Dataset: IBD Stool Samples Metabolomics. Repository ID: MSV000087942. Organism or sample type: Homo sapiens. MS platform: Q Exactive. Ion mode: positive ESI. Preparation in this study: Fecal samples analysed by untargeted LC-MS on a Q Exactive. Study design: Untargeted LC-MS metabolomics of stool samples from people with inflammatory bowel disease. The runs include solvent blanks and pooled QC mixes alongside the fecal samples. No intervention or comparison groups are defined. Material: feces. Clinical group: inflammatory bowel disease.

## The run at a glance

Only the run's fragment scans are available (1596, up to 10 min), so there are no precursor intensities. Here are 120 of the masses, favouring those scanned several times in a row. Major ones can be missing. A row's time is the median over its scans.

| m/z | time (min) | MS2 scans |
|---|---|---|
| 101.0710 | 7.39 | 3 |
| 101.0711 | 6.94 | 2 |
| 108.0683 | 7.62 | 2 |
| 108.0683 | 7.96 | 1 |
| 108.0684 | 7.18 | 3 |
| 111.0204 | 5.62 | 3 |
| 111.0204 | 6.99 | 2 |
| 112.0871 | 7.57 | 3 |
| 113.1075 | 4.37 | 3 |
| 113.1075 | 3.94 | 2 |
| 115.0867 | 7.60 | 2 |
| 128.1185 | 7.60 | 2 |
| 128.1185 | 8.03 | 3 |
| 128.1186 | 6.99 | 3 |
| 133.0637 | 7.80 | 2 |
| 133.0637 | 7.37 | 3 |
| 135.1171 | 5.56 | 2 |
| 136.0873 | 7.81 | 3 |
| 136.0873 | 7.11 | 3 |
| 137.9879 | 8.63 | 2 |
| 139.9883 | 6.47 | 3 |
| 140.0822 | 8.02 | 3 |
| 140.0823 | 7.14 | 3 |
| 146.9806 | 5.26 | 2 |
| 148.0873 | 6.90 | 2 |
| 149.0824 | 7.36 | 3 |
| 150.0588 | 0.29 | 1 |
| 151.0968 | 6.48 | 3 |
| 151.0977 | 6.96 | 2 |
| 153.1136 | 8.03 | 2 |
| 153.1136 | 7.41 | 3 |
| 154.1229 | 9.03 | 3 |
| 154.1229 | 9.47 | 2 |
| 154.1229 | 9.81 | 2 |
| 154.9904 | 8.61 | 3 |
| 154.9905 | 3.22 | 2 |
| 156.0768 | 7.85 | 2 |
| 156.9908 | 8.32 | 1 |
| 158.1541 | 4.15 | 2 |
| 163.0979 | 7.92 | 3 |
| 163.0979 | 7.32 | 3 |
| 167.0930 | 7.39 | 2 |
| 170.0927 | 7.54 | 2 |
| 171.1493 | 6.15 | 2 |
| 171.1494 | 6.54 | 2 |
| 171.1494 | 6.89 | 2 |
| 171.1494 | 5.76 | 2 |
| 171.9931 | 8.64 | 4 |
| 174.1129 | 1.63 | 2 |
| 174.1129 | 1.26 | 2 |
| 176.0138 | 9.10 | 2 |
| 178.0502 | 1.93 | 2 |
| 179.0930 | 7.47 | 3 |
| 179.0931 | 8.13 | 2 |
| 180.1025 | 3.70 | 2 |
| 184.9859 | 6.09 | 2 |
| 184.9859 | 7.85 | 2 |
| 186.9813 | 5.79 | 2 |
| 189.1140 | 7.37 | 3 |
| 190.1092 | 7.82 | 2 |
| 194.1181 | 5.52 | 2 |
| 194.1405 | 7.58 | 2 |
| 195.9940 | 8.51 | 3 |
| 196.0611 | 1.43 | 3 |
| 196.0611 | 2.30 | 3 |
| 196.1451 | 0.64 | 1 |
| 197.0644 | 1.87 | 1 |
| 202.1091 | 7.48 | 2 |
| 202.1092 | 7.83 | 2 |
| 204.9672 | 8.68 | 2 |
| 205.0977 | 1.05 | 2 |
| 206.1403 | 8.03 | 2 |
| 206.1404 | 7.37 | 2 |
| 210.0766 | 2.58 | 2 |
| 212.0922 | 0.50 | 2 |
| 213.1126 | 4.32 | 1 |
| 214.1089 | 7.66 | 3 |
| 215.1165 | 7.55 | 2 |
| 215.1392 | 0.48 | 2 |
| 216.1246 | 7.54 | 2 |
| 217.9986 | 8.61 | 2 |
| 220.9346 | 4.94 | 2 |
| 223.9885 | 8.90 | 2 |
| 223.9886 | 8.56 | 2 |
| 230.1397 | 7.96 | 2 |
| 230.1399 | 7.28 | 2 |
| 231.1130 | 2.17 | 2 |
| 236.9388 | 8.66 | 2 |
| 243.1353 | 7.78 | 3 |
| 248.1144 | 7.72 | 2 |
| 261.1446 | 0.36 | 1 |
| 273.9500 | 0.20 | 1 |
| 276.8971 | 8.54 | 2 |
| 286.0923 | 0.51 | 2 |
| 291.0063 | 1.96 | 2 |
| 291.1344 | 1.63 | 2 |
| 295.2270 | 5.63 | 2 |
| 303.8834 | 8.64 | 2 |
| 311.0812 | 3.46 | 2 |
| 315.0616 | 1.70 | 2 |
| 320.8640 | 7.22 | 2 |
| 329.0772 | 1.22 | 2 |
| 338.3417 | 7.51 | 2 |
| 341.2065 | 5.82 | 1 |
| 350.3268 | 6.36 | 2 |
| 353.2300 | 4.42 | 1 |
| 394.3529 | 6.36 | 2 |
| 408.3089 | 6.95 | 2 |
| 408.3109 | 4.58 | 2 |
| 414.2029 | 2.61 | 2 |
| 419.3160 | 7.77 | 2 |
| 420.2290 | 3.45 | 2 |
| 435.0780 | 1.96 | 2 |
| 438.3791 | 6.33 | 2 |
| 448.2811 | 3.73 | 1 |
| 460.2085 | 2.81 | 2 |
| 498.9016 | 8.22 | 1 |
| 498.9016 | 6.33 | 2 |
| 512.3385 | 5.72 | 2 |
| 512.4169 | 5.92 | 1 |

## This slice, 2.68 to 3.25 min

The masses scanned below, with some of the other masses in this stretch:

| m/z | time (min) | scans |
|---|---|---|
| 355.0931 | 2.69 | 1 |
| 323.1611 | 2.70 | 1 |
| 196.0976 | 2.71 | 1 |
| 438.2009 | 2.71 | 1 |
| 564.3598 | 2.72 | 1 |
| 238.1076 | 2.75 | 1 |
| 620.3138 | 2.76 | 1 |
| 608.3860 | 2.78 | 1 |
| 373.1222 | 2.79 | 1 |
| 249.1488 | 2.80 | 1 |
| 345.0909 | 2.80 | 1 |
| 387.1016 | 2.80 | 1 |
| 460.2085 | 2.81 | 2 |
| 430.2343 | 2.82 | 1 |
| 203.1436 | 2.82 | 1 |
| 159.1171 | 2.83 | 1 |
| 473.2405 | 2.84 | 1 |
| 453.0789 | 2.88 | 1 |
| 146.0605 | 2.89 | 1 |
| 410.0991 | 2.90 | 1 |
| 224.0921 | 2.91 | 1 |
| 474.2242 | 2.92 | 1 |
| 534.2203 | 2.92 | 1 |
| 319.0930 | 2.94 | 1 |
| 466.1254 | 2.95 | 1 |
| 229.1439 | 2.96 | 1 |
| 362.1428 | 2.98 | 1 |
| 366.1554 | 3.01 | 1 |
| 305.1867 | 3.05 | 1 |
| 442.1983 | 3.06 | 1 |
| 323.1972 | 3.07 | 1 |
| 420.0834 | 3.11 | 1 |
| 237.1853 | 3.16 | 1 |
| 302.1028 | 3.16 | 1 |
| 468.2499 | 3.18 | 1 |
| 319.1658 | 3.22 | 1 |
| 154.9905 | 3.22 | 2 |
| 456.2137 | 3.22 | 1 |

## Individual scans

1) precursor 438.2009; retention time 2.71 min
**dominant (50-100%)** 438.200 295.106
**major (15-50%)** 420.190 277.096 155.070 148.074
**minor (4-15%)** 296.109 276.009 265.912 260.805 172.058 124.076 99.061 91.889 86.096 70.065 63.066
Tentative composition C22H29N3NaO5+. Another ion of the same compound would help confirm this.
Assigned peaks: 70.065 C4H8N+; 86.096 C5H12N+; 124.076 C7H10NO+; 148.074 C7H11NNaO+; 155.070 C8H11O3+; 172.058 C5H11NNaO4+; 277.096 C15H14N2NaO2+; 295.106 C15H16N2NaO3+; 420.190 C22H27N3NaO4+; 438.200 precursor

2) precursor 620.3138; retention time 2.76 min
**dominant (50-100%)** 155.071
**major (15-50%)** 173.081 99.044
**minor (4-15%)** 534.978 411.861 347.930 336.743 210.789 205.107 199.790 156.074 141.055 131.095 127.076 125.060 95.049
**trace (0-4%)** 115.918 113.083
Ion C25H50NO16+, likely [M+NH4]+ of C25H46O16; structure open. Likely class: Organooxygen compounds.
Chance of each structure for C25H46O16 [M+NH4]+: COCC1OC(OC2C(COC)OC(OC)C(OC)C2OC)C(OC)C(OC)C1OC1OC(CO)C(O)C(O)C1O, p=0.04; COCC1OC(CO)C(OCC2OC(CO)C(COCC3OC(CO)C(COC)C(O)C3O)C(O)C2O)C(O)C1O, p=0.04; COCC1OC(O)C(OC)C(OC)C1OC1OC(COC)C(OC2OC(CO)C(O)C(OC)C2O)C(OC)C1OC (in silico), p=0.03; not listed, p=0.89
Assigned peaks: 95.049 C6H7O+; 99.044 C5H7O2+; 125.060 C7H9O2+; 127.076 C7H11O2+; 141.055 C7H9O3+; 155.071 C8H11O3+; 173.081 C8H13O4+; 205.107 C9H17O5+

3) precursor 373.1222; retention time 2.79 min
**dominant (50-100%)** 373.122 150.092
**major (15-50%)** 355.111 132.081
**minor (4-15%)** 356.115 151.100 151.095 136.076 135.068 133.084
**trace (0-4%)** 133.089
Likely Hydroxypioglitazone, CC(O)c1ccc(CCOc2ccc(CC3SC(=O)NC3=O)cc2)nc1 (C19H20N2O4S, [M+H]+).
Chance of each structure for C19H20N2O4S [M+H]+: Hydroxypioglitazone, CC(O)c1ccc(CCOc2ccc(CC3SC(=O)NC3=O)cc2)nc1, p=0.83; CCc1ccc(C(O)COc2ccc(CC3SC(=O)NC3=O)cc2)nc1, p=0.06; not listed, p=0.11
Assigned peaks: 132.081 C9H10N+; 136.076 C8H10NO+; 150.092 C9H12NO+; 151.100 C9H13NO+•; 355.111 C19H19N2O3S+; 373.122 precursor

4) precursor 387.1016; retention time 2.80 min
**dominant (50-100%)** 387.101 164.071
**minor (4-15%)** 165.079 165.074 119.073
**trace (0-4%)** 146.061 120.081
[M+H]+ of C19H18N2O5S; best candidate, uncertain: O=C(O)Cc1ccc(CCOc2ccc(CC3SC(=O)NC3=O)cc2)nc1.
Chance of each structure for C19H18N2O5S [M+H]+: O=C(O)Cc1ccc(CCOc2ccc(CC3SC(=O)NC3=O)cc2)nc1, p=0.65; not listed, p=0.35
Assigned peaks: 164.071 C9H10NO2+; 387.101 precursor

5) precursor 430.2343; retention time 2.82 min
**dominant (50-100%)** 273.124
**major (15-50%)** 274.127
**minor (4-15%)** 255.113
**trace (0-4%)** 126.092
Ion C23H32N3O5+, likely [M+H]+ of C23H31N3O5; structure open.
Assigned peaks: 255.113 C15H15N2O2+; 273.124 C15H17N2O3+

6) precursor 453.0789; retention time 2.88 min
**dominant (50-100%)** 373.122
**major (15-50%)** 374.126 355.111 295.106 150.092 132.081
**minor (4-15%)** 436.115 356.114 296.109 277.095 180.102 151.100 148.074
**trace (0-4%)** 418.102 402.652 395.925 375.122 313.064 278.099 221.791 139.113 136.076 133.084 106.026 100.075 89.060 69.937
Tentative composition C19H21N2O7S2+.
Chance of each structure for C19H20N2O7S2 [M+H]+: CCc1ccc(C(COc2ccc(CC3SC(=O)NC3=O)cc2)OS(=O)(=O)O)nc1 (in silico), p=0.05; CC(OS(=O)(=O)O)c1ccc(CCOc2ccc(CC3SC(=O)NC3=O)cc2)nc1 (in silico), p=0.05; not listed, p=0.90
Assigned peaks: 132.081 C9H10N+; 150.092 C9H12NO+; 180.102 C10H14NO2+; 355.111 C19H19N2O3S+; 373.122 C19H21N2O4S+

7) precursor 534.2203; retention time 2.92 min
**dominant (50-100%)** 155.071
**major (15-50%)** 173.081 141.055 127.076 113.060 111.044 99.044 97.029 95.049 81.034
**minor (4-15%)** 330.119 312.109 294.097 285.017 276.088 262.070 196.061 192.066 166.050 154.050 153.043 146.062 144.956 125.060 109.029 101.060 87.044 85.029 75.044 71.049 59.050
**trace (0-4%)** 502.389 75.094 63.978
Formula candidates: C23H36NO13+ 0.50. If right, neutral C23H32O13, [M+NH4]+. Assuming C23H36NO13+: fragments: 330.119 C14H20NO8+, 312.109 C14H18NO7+, 294.097 C14H16NO6+, 276.088 C14H14NO5+, 196.061 C9H10NO4+, 192.066 C10H10NO3+, 173.081 C8H13O4+, 166.050 C8H8NO3+, 155.071 C8H11O3+, 154.050 C7H8NO3+, 141.055 C7H9O3+, 127.076 C7H11O2+, 125.060 C7H9O2+, 113.060 C6H9O2+, 111.044 C6H7O2+, 109.029 C6H5O2+, 101.060 C5H9O2+, 99.044 C5H7O2+, 97.029 C5H5O2+, 95.049 C6H7O+, 87.044 C4H7O2+, 85.029 C4H5O2+, 81.034 C5H5O+, 75.044 C3H7O2+, 71.049 C4H7O+, 59.050 C3H7O+.

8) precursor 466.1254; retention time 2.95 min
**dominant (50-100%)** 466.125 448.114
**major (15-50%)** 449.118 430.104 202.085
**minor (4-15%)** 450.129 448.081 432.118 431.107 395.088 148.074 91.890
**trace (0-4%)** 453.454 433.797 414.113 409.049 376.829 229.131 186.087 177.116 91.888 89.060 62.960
Precursor loses H2O to 448.114, 2 H2O to 430.104.

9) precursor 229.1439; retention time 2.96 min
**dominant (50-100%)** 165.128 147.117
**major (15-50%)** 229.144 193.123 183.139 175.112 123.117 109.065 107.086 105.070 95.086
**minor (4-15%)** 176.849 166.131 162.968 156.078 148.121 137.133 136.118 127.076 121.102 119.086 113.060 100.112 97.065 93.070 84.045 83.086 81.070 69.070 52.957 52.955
Tentatively the lipid FA 12:2;O2 (C12H20O4, [M+H]+).
Assigned peaks: 69.070 C5H9+; 81.070 C6H9+; 83.086 C6H11+; 93.070 C7H9+; 95.086 C7H11+; 97.065 C6H9O+; 105.070 C8H9+; 107.086 C8H11+; 109.065 C7H9O+; 113.060 C6H9O2+; 119.086 C9H11+; 121.102 C9H13+; 123.117 C9H15+; 127.076 C7H11O2+; 137.133 C10H17+; 147.117 C11H15+; 165.128 C11H17O+; 175.112 C12H15O+; 183.139 C11H19O2+; 193.123 C12H17O2+; 229.144 precursor

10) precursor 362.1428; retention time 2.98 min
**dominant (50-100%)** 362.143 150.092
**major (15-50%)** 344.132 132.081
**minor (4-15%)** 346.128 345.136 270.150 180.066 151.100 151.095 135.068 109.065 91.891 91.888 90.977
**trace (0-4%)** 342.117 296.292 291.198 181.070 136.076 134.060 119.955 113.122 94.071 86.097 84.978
Formula candidates: C13H25NNaO9+ 0.61; C19H24NO4S+ 0.39. If right, neutral C13H25NO9, [M+Na]+. Assuming C13H25NNaO9+: fragments: 344.132 C13H23NNaO8+, 180.066 C9H10NO3+, 150.092 C9H12NO+, 132.081 C9H10N+, 109.065 C7H9O+. Precursor loses H2O to 344.132.

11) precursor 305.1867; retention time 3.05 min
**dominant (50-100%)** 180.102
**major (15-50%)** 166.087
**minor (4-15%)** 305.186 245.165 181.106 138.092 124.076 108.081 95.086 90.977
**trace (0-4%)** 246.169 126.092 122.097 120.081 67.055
The ion is C17H25N2O3+.
Assigned peaks: 95.086 C7H11+; 108.081 C7H10N+; 124.076 C7H10NO+; 138.092 C8H12NO+; 166.087 C9H12NO2+; 180.102 C10H14NO2+; 245.165 C15H21N2O+; 305.186 precursor

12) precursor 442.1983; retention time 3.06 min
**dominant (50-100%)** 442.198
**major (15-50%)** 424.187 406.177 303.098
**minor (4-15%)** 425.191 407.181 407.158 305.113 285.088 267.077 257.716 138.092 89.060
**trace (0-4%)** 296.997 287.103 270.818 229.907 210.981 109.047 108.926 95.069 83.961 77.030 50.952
Ion C23H28N3O6+, likely [M+H]+ of C23H27N3O6; structure open.
Assigned peaks: 138.092 C8H12NO+; 267.077 C15H11N2O3+; 285.088 C15H13N2O4+; 287.103 C15H15N2O4+; 303.098 C15H15N2O5+; 305.113 C15H17N2O5+; 406.177 C23H24N3O4+; 424.187 C23H26N3O5+; 442.198 precursor

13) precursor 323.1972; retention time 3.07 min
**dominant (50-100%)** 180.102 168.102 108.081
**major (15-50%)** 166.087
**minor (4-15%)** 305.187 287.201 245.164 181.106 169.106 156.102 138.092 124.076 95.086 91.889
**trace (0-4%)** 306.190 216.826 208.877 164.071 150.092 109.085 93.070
Tentative composition C17H27N2O4+.
Assigned peaks: 95.086 C7H11+; 108.081 C7H10N+; 124.076 C7H10NO+; 138.092 C8H12NO+; 156.102 C8H14NO2+; 166.087 C9H12NO2+; 168.102 C9H14NO2+; 180.102 C10H14NO2+; 245.164 C15H21N2O+; 305.187 C17H25N2O3+

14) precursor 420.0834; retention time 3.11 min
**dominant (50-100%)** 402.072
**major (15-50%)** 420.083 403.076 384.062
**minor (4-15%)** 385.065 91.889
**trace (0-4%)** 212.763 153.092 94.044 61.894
Precursor loses H2O to 402.072, 2 H2O to 384.062.

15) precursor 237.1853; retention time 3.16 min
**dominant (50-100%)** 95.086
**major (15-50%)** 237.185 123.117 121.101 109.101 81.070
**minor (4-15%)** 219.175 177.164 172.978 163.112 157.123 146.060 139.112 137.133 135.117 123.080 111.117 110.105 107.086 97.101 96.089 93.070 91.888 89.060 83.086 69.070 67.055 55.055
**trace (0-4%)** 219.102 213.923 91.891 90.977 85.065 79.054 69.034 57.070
Ion C15H25O2+, likely [M+H]+ of C15H24O2; structure open.
Assigned peaks: 55.055 C4H7+; 67.055 C5H7+; 69.070 C5H9+; 81.070 C6H9+; 83.086 C6H11+; 93.070 C7H9+; 95.086 C7H11+; 97.101 C7H13+; 107.086 C8H11+; 109.101 C8H13+; 111.117 C8H15+; 121.101 C9H13+; 123.080 C8H11O+; 123.117 C9H15+; 135.117 C10H15+; 137.133 C10H17+; 139.112 C9H15O+; 157.123 C9H17O2+; 163.112 C11H15O+; 177.164 C13H21+; 219.175 C15H23O+; 237.185 precursor

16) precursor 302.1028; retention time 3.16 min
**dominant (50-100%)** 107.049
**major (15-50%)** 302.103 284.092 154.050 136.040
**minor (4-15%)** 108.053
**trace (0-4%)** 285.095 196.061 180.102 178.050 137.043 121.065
Ion C16H16NO5+, likely [M+H]+ of C16H15NO5; structure open.
Assigned peaks: 107.049 C7H7O+; 136.040 C7H6NO2+; 154.050 C7H8NO3+; 284.092 C16H14NO4+; 302.103 precursor

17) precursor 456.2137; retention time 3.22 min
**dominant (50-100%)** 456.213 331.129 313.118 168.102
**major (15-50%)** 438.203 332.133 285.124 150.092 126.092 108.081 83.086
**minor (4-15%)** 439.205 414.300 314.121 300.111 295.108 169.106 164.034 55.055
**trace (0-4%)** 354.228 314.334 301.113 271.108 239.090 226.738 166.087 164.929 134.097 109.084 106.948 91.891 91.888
Ion C24H30N3O6+, likely [M+H]+ of C24H29N3O6; structure open.
Assigned peaks: 55.055 C4H7+; 83.086 C6H11+; 108.081 C7H10N+; 126.092 C7H12NO+; 150.092 C9H12NO+; 164.034 C8H6NO3+; 166.087 C9H12NO2+; 168.102 C9H14NO2+; 271.108 C15H15N2O3+; 285.124 C16H17N2O3+; 295.108 C17H15N2O3+; 300.111 C16H16N2O4+•; 313.118 C17H17N2O4+; 331.129 C17H19N2O5+; 438.203 C24H28N3O5+; 456.213 precursor

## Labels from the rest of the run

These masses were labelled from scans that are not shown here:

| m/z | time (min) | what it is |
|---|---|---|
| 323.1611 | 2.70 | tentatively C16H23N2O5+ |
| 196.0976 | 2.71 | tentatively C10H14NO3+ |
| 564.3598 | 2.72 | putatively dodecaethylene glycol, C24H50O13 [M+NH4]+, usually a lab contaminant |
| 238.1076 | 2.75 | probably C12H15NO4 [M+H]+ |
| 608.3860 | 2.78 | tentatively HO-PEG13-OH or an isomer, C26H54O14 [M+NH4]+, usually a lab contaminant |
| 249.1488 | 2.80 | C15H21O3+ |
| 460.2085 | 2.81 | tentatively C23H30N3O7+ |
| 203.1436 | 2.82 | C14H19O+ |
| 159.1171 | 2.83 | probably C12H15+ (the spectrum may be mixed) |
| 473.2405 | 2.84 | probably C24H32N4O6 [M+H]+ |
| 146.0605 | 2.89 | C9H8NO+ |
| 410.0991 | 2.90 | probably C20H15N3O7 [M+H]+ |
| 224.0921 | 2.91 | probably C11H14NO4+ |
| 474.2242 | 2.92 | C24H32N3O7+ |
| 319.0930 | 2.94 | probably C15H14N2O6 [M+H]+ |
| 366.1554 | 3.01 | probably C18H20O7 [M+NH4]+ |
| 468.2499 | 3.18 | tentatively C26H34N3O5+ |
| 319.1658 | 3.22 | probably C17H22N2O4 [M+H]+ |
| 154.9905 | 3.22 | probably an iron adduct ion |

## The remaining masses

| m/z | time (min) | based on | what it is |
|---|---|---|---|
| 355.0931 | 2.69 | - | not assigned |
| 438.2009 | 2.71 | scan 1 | tentatively C22H29N3NaO5+ |
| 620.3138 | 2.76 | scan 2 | probably C25H46O16 [M+NH4]+ |
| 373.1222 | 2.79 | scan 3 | likely Hydroxypioglitazone, C19H20N2O4S [M+H]+ |
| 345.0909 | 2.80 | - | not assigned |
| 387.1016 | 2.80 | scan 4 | tentatively O=C(O)Cc1ccc(CCOc2ccc(CC3SC(=O)NC3=O)cc2)nc1, C19H18N2O5S [M+H]+ |
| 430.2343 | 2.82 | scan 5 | probably C23H31N3O5 [M+H]+ |
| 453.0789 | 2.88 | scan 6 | tentatively C19H21N2O7S2+ |
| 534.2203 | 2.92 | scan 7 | not assigned |
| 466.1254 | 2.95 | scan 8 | not assigned |
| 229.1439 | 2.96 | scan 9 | tentatively FA 12:2;O2, C12H20O4 [M+H]+ |
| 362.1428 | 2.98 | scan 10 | not assigned |
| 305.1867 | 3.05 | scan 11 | C17H25N2O3+ |
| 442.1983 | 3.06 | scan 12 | probably C23H27N3O6 [M+H]+ |
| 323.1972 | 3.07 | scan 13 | tentatively C17H27N2O4+ |
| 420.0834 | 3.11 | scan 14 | not assigned |
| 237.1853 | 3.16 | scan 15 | probably C15H24O2 [M+H]+ |
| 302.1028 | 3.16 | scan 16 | probably C16H15NO5 [M+H]+ |
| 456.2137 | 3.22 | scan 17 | probably C24H29N3O6 [M+H]+ |